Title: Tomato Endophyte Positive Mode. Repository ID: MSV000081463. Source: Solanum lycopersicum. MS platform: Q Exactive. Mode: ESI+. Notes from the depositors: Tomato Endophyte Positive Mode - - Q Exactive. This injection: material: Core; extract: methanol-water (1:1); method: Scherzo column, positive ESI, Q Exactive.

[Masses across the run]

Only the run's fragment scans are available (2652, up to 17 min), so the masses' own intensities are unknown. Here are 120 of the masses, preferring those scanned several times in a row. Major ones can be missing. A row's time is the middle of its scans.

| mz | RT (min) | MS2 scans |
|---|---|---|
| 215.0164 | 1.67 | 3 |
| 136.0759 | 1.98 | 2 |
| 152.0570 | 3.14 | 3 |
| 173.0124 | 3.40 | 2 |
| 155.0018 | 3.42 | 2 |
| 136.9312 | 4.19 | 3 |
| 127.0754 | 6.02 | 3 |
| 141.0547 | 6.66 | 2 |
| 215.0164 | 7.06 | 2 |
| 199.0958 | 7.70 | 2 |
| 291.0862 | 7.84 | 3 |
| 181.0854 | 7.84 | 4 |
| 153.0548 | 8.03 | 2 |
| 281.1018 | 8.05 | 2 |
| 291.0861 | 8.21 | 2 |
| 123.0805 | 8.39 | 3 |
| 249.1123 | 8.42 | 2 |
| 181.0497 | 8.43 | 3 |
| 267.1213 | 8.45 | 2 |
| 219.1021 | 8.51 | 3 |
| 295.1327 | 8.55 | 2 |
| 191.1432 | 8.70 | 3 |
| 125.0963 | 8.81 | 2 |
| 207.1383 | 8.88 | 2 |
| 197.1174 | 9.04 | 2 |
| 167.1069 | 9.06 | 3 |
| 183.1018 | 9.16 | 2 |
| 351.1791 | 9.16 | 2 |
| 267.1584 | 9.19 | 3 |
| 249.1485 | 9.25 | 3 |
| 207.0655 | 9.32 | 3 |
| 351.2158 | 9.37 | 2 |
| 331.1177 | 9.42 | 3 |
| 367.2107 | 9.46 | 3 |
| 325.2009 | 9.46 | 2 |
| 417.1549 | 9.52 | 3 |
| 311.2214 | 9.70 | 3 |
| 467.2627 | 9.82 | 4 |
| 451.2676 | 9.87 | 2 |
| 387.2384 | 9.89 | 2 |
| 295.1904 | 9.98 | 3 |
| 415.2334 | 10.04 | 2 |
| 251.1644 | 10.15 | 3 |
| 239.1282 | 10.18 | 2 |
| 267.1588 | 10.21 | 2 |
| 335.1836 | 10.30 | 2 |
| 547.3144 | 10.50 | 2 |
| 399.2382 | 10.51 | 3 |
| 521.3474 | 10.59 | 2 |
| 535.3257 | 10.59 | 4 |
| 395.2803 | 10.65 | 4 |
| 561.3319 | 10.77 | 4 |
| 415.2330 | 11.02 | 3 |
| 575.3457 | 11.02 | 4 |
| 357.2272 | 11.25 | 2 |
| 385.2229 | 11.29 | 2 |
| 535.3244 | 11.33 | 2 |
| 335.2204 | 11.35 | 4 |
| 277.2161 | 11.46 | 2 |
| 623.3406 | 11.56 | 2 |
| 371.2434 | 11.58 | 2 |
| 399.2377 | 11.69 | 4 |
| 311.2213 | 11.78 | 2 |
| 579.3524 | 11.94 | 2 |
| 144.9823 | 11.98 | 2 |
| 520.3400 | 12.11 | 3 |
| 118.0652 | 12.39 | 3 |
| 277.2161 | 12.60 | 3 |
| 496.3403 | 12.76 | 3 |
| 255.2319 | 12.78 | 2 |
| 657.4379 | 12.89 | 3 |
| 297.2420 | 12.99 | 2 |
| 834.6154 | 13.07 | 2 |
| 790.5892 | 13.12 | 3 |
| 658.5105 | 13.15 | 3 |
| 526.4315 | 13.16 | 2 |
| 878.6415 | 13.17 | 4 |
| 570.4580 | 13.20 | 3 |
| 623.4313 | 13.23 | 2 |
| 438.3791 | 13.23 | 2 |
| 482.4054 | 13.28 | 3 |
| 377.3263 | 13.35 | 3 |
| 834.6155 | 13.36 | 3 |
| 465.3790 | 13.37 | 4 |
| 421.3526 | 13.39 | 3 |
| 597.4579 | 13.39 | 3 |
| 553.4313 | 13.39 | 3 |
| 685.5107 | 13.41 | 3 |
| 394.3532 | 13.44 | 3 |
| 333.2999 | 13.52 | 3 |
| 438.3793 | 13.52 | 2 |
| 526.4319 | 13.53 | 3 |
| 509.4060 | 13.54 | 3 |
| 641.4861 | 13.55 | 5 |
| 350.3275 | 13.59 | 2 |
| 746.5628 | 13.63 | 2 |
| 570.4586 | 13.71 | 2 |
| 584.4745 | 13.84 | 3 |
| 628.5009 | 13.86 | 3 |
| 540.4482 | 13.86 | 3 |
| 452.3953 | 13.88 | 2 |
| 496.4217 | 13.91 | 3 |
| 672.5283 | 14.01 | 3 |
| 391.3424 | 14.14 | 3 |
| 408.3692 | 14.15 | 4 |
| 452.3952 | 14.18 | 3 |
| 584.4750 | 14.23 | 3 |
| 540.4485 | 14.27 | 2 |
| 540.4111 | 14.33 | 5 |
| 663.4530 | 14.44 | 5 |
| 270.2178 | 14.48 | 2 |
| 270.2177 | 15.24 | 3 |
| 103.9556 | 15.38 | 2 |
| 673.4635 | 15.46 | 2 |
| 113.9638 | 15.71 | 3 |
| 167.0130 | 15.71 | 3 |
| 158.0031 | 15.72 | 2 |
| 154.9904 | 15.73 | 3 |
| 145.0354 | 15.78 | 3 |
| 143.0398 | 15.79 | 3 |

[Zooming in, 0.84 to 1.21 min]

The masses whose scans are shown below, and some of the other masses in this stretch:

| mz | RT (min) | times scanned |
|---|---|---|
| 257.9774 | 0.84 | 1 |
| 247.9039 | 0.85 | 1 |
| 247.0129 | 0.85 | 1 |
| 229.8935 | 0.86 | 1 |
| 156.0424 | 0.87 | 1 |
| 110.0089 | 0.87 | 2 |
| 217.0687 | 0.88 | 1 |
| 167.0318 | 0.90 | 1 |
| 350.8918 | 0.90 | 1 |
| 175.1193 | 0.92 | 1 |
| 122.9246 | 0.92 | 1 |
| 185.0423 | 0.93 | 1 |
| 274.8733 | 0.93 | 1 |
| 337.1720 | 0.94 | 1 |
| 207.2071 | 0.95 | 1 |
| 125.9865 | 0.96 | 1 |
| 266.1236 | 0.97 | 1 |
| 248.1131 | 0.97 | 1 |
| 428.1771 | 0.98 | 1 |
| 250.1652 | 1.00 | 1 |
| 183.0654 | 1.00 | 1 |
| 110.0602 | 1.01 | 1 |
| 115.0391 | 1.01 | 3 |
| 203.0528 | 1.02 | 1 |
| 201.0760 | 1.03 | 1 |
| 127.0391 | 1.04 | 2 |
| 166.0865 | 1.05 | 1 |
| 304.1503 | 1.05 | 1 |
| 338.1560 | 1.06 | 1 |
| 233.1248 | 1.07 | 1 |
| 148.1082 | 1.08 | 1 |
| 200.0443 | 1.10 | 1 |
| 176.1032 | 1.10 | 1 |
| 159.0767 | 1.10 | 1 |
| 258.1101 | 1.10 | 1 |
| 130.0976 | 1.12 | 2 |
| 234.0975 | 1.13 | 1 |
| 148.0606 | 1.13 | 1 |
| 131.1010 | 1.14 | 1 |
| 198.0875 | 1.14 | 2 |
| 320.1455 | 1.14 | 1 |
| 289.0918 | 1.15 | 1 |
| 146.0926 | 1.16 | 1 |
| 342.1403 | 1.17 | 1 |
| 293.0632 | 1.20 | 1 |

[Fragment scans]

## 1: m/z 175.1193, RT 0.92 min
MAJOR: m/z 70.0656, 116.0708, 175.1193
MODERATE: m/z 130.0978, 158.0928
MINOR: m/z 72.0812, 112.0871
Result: Ion formula C6H15N4O2+; adduct and structure open. Likely class: Carboxylic acids and derivatives.
Peaks: 175.1193: precursor; 158.0928: C6H12N3O2+; 130.0978: C5H12N3O+; 116.0708: C5H10NO2+; 112.0871: C5H10N3+; 72.0812: C4H10N+; 70.0656: C4H8N+

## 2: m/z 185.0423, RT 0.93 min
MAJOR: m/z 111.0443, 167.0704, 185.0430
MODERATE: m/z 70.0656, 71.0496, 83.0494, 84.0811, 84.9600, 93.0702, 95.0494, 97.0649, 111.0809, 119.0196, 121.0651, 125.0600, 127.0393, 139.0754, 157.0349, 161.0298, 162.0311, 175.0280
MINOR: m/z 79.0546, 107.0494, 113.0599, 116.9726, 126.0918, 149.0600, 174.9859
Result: Low-mass fragments fit 113.0599 C6H9O2+, 83.0494 C5H7O+, 71.0496 C4H7O+.

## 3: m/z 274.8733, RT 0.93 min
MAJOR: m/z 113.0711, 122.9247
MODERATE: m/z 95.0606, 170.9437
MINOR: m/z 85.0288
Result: Unknown.

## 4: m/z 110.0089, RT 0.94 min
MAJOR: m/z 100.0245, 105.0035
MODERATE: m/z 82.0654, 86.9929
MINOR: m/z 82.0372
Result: Reads as magnesium adduct ion (MgC3H4NO2+).

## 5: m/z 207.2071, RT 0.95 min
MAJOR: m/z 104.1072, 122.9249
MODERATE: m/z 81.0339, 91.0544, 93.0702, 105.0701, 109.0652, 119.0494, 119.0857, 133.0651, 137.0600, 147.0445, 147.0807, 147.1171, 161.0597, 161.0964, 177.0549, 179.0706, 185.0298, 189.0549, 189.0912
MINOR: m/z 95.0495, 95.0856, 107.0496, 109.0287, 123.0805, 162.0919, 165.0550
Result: Tentative composition C10H27N2O2+. This scan alone may not settle the call.

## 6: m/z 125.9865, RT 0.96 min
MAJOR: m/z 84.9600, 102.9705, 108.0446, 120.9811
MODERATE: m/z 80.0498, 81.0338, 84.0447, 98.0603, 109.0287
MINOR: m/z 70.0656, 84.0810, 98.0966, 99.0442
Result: Reads as calcium adduct ion (CaC3H4NO2+).

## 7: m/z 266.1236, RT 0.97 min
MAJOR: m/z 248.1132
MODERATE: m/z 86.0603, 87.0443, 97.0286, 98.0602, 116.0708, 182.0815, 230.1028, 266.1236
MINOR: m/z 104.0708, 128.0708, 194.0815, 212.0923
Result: Level 3: related to the [M+H]+ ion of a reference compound, O=CC(NCC(O)CO)C(O)C(O)C(O)CO, with +C (+12.0000 Da). That gives C10H19NO7 ([M+H]+). The scaffold is a hypothesis.
Peaks: 266.1236: precursor; 248.1132: C10H18NO6+; 230.1028: C10H16NO5+; 212.0923: C10H14NO4+; 194.0815: C10H12NO3+; 182.0815: C9H12NO3+; 128.0708: C6H10NO2+; 116.0708: C5H10NO2+; 104.0708: C4H10NO2+; 98.0602: C5H8NO+; 97.0286: C5H5O2+; 86.0603: C4H8NO+

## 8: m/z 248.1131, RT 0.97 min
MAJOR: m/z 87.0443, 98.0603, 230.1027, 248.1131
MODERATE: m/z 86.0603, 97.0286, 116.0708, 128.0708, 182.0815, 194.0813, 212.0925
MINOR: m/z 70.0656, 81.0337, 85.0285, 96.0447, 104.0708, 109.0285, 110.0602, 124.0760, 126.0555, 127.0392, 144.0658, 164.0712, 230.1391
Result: Elutes with scan 7, and together they fit one molecule, C10H19NO7, as [M+H]+ there and [M+H-H2O]+ here. That would make the ion C10H18NO6+.
Peaks: 248.1131: precursor; 230.1027: C10H16NO5+; 212.0925: C10H14NO4+; 194.0813: C10H12NO3+; 182.0815: C9H12NO3+; 164.0712: C9H10NO2+; 144.0658: C6H10NO3+; 128.0708: C6H10NO2+; 127.0392: C6H7O3+; 126.0555: C6H8NO2+; 124.0760: C7H10NO+; 116.0708: C5H10NO2+; 110.0602: C6H8NO+; 109.0285: C6H5O2+; 104.0708: C4H10NO2+; 98.0603: C5H8NO+; 97.0286: C5H5O2+; 96.0447: C5H6NO+; 87.0443: C4H7O2+; 86.0603: C4H8NO+; 85.0285: C4H5O2+; 81.0337: C5H5O+; 70.0656: C4H8N+

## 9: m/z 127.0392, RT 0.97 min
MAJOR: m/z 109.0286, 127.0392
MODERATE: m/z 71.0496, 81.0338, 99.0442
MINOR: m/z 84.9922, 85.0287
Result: Ion formula C6H7O3+; adduct and structure open.
Peaks: 127.0392: precursor; 109.0286: C6H5O2+; 99.0442: C5H7O2+; 85.0287: C4H5O2+; 84.9922: C3HO3+; 81.0338: C5H5O+; 71.0496: C4H7O+

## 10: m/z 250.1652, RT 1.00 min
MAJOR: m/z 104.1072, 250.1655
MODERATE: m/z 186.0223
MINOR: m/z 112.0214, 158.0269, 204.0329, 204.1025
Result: Formula candidates: C11H24NO5+ 0.15. Neutral losses: C6H10O4 to 104.1072. Low-mass fragments fit 104.1072 C5H14NO+.

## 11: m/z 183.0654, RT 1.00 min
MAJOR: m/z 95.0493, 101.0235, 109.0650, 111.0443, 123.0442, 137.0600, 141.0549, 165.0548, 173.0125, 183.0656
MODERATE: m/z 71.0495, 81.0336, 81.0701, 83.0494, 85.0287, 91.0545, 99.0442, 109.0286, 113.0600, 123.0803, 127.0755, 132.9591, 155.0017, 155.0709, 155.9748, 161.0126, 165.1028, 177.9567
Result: Ion formula C9H11O4+; adduct and structure open.
Peaks: 183.0656: precursor; 165.0548: C9H9O3+; 155.0709: C8H11O3+; 141.0549: C7H9O3+; 137.0600: C8H9O2+; 127.0755: C7H11O2+; 123.0442: C7H7O2+; 113.0600: C6H9O2+; 111.0443: C6H7O2+; 109.0650: C7H9O+; 109.0286: C6H5O2+; 101.0235: C4H5O3+; 99.0442: C5H7O2+; 95.0493: C6H7O+; 91.0545: C7H7+; 85.0287: C4H5O2+; 83.0494: C5H7O+; 81.0701: C6H9+; 81.0336: C5H5O+; 71.0495: C4H7O+

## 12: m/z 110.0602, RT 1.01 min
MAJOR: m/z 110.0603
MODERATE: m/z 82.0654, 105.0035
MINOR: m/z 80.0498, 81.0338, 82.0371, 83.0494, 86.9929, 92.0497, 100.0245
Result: Ion formula C6H8NO+; adduct and structure open.

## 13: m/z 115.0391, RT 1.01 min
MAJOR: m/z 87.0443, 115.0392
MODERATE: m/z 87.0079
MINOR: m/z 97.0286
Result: Ion formula C5H7O3+; adduct and structure open.
Peaks: 115.0392: precursor; 97.0286: C5H5O2+; 87.0443: C4H7O2+; 87.0079: C3H3O3+

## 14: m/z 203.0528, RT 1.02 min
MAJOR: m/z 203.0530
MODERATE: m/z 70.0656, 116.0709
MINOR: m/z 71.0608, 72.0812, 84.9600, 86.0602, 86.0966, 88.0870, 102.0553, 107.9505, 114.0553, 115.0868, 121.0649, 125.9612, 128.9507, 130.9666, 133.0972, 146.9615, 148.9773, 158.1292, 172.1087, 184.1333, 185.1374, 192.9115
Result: Low-mass fragments fit 71.0608 C3H7N2+.

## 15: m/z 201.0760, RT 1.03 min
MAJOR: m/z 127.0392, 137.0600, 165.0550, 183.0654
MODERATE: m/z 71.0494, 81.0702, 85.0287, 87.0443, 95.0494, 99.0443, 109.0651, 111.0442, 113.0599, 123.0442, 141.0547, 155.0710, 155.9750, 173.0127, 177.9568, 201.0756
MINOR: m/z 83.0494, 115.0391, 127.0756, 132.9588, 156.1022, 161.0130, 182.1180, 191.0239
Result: Ion formula C9H13O5+; adduct and structure open.
Peaks: 201.0756: precursor; 183.0654: C9H11O4+; 165.0550: C9H9O3+; 155.0710: C8H11O3+; 141.0547: C7H9O3+; 137.0600: C8H9O2+; 127.0756: C7H11O2+; 127.0392: C6H7O3+; 123.0442: C7H7O2+; 115.0391: C5H7O3+; 113.0599: C6H9O2+; 111.0442: C6H7O2+; 109.0651: C7H9O+; 99.0443: C5H7O2+; 95.0494: C6H7O+; 87.0443: C4H7O2+; 85.0287: C4H5O2+; 83.0494: C5H7O+; 81.0702: C6H9+; 71.0494: C4H7O+

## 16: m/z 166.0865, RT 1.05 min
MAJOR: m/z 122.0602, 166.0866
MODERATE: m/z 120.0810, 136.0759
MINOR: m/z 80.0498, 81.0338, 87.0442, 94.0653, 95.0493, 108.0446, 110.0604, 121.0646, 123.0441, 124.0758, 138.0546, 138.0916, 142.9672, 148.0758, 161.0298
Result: Ion formula C9H12NO2+; adduct and structure open.
Peaks: 166.0866: precursor; 148.0758: C9H10NO+; 138.0916: C8H12NO+; 138.0546: C7H8NO2+; 136.0759: C8H10NO+; 124.0758: C7H10NO+; 123.0441: C7H7O2+; 122.0602: C7H8NO+; 121.0646: C8H9O+; 120.0810: C8H10N+; 110.0604: C6H8NO+; 108.0446: C6H6NO+; 95.0493: C6H7O+; 94.0653: C6H8N+; 87.0442: C4H7O2+; 81.0338: C5H5O+; 80.0498: C5H6N+

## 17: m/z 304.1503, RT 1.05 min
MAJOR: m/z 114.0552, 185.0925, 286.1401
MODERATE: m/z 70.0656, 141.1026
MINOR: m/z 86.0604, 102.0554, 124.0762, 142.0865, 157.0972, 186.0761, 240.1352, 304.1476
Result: Likely Nicotianamine, NC(CCNC(CCN1CCC1C(=O)O)C(=O)O)C(=O)O (C12H21N3O6, [M+H]+).
Structure candidates for C12H21N3O6 [M+H]+, most likely first: Nicotianamine, NC(CCNC(CCN1CCC1C(=O)O)C(=O)O)C(=O)O (0.76); not listed (0.24)
Peaks: 304.1476: precursor; 286.1401: C12H20N3O5+; 240.1352: C11H18N3O3+; 186.0761: C8H12NO4+ (piece *C(CCN1CCC1C(=O)O)C(=O)O); 185.0925: C8H13N2O3+; 157.0972: C7H13N2O2+; 142.0865: C7H12NO2+; 141.1026: C7H13N2O+; 124.0762: C7H10NO+; 114.0552: C5H8NO2+ (piece *CN1CCC1C(=O)O); 102.0554: C4H8NO2+; 86.0604: C4H8NO+; 70.0656: C4H8N+

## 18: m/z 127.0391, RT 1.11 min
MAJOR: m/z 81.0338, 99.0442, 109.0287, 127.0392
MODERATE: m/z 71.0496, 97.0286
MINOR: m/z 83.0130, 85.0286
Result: Level 3: related to the [M+H]+ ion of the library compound, Cc1cc(O)c(C)o1, with +O -H2 (+13.9793 Da). Likely C6H6O3, observed as [M+H]+. Reads as CH2 oxidized to a carbonyl. The formula is firmer than the structure.
Peaks: 127.0392: precursor; 109.0287: C6H5O2+; 99.0442: C5H7O2+; 85.0286: C4H5O2+; 83.0130: C4H3O2+; 81.0338: C5H5O+; 71.0496: C4H7O+

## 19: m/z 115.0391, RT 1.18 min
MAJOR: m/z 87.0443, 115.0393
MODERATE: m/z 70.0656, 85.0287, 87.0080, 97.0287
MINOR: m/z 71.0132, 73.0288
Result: Level 4: C5H7O3+.
Peaks: 115.0393: precursor; 97.0287: C5H5O2+; 87.0443: C4H7O2+; 87.0080: C3H3O3+; 85.0287: C4H5O2+; 73.0288: C3H5O2+; 71.0132: C3H3O2+

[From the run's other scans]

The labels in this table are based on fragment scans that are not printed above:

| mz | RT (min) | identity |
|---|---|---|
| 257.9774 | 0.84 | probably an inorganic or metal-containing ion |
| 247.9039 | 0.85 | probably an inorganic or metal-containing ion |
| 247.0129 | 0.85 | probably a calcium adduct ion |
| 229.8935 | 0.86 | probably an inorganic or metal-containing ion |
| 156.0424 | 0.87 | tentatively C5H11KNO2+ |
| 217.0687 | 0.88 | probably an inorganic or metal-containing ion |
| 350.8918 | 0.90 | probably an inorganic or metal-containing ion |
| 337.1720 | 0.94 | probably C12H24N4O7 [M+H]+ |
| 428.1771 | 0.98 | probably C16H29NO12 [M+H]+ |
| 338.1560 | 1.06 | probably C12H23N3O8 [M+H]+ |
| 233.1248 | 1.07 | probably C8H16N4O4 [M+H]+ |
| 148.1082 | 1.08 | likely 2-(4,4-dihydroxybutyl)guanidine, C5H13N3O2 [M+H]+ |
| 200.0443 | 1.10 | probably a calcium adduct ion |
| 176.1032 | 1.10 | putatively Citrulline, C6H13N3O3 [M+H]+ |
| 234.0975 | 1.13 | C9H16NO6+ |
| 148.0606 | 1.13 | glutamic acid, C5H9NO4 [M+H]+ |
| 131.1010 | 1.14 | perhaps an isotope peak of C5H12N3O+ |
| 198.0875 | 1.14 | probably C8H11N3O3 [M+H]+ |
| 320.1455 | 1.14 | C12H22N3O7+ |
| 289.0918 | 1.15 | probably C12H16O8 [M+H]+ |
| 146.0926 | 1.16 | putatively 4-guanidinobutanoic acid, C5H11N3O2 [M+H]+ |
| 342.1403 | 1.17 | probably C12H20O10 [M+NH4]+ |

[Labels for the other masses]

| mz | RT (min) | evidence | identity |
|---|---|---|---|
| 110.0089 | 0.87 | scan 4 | probably a magnesium adduct ion |
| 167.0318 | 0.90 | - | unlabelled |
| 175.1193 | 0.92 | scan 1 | C6H15N4O2+ |
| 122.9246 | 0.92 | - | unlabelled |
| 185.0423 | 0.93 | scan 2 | unlabelled |
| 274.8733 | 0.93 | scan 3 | unlabelled |
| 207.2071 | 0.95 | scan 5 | tentatively C10H27N2O2+ |
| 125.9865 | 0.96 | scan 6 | probably a calcium adduct ion |
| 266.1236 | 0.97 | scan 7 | probably C10H19NO7 [M+H]+ |
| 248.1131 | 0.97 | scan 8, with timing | probably [M+H-H2O]+ of the molecule that gives 266.1236 (C10H19NO7) |
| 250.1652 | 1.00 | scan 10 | unlabelled |
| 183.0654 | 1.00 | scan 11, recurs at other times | C9H11O4+ (perhaps background, or a peak's tail) |
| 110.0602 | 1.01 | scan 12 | probably C6H8NO+ |
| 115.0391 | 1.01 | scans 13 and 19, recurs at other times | C5H7O3+ (perhaps background, or a peak's tail) |
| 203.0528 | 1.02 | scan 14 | unlabelled |
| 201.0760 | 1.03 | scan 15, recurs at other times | C9H13O5+ (perhaps background, or a peak's tail) |
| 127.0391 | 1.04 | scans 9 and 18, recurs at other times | probably C6H6O3 [M+H]+ (perhaps background, or a peak's tail) |
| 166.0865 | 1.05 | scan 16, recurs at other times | C9H12NO2+ (perhaps background, or a peak's tail) |
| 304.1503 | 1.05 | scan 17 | likely Nicotianamine, C12H21N3O6 [M+H]+ |
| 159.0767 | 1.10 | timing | probably [M+H-NH3]+ of the molecule that gives 176.1032 (putatively Citrulline) |
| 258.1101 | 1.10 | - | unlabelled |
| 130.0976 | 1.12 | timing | probably [M+H-H2O]+ of the molecule that gives 148.1082 (likely 2-(4,4-dihydroxybutyl)guanidine) |
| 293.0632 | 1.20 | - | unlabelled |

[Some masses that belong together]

- At 0.97 min, 2 masses probably come from one molecule, C10H19NO7: 266.1236 [M+H]+ and 248.1131 [M+H-H2O]+.
- At 1.08 min, 2 masses probably come from one molecule, likely 2-(4,4-dihydroxybutyl)guanidine (C5H13N3O2): 148.1082 [M+H]+ and 130.0976 [M+H-H2O]+.
- At 1.10 min, 2 masses probably come from one molecule, putatively Citrulline (C6H13N3O3): 176.1032 [M+H]+ and 159.0767 [M+H-NH3]+.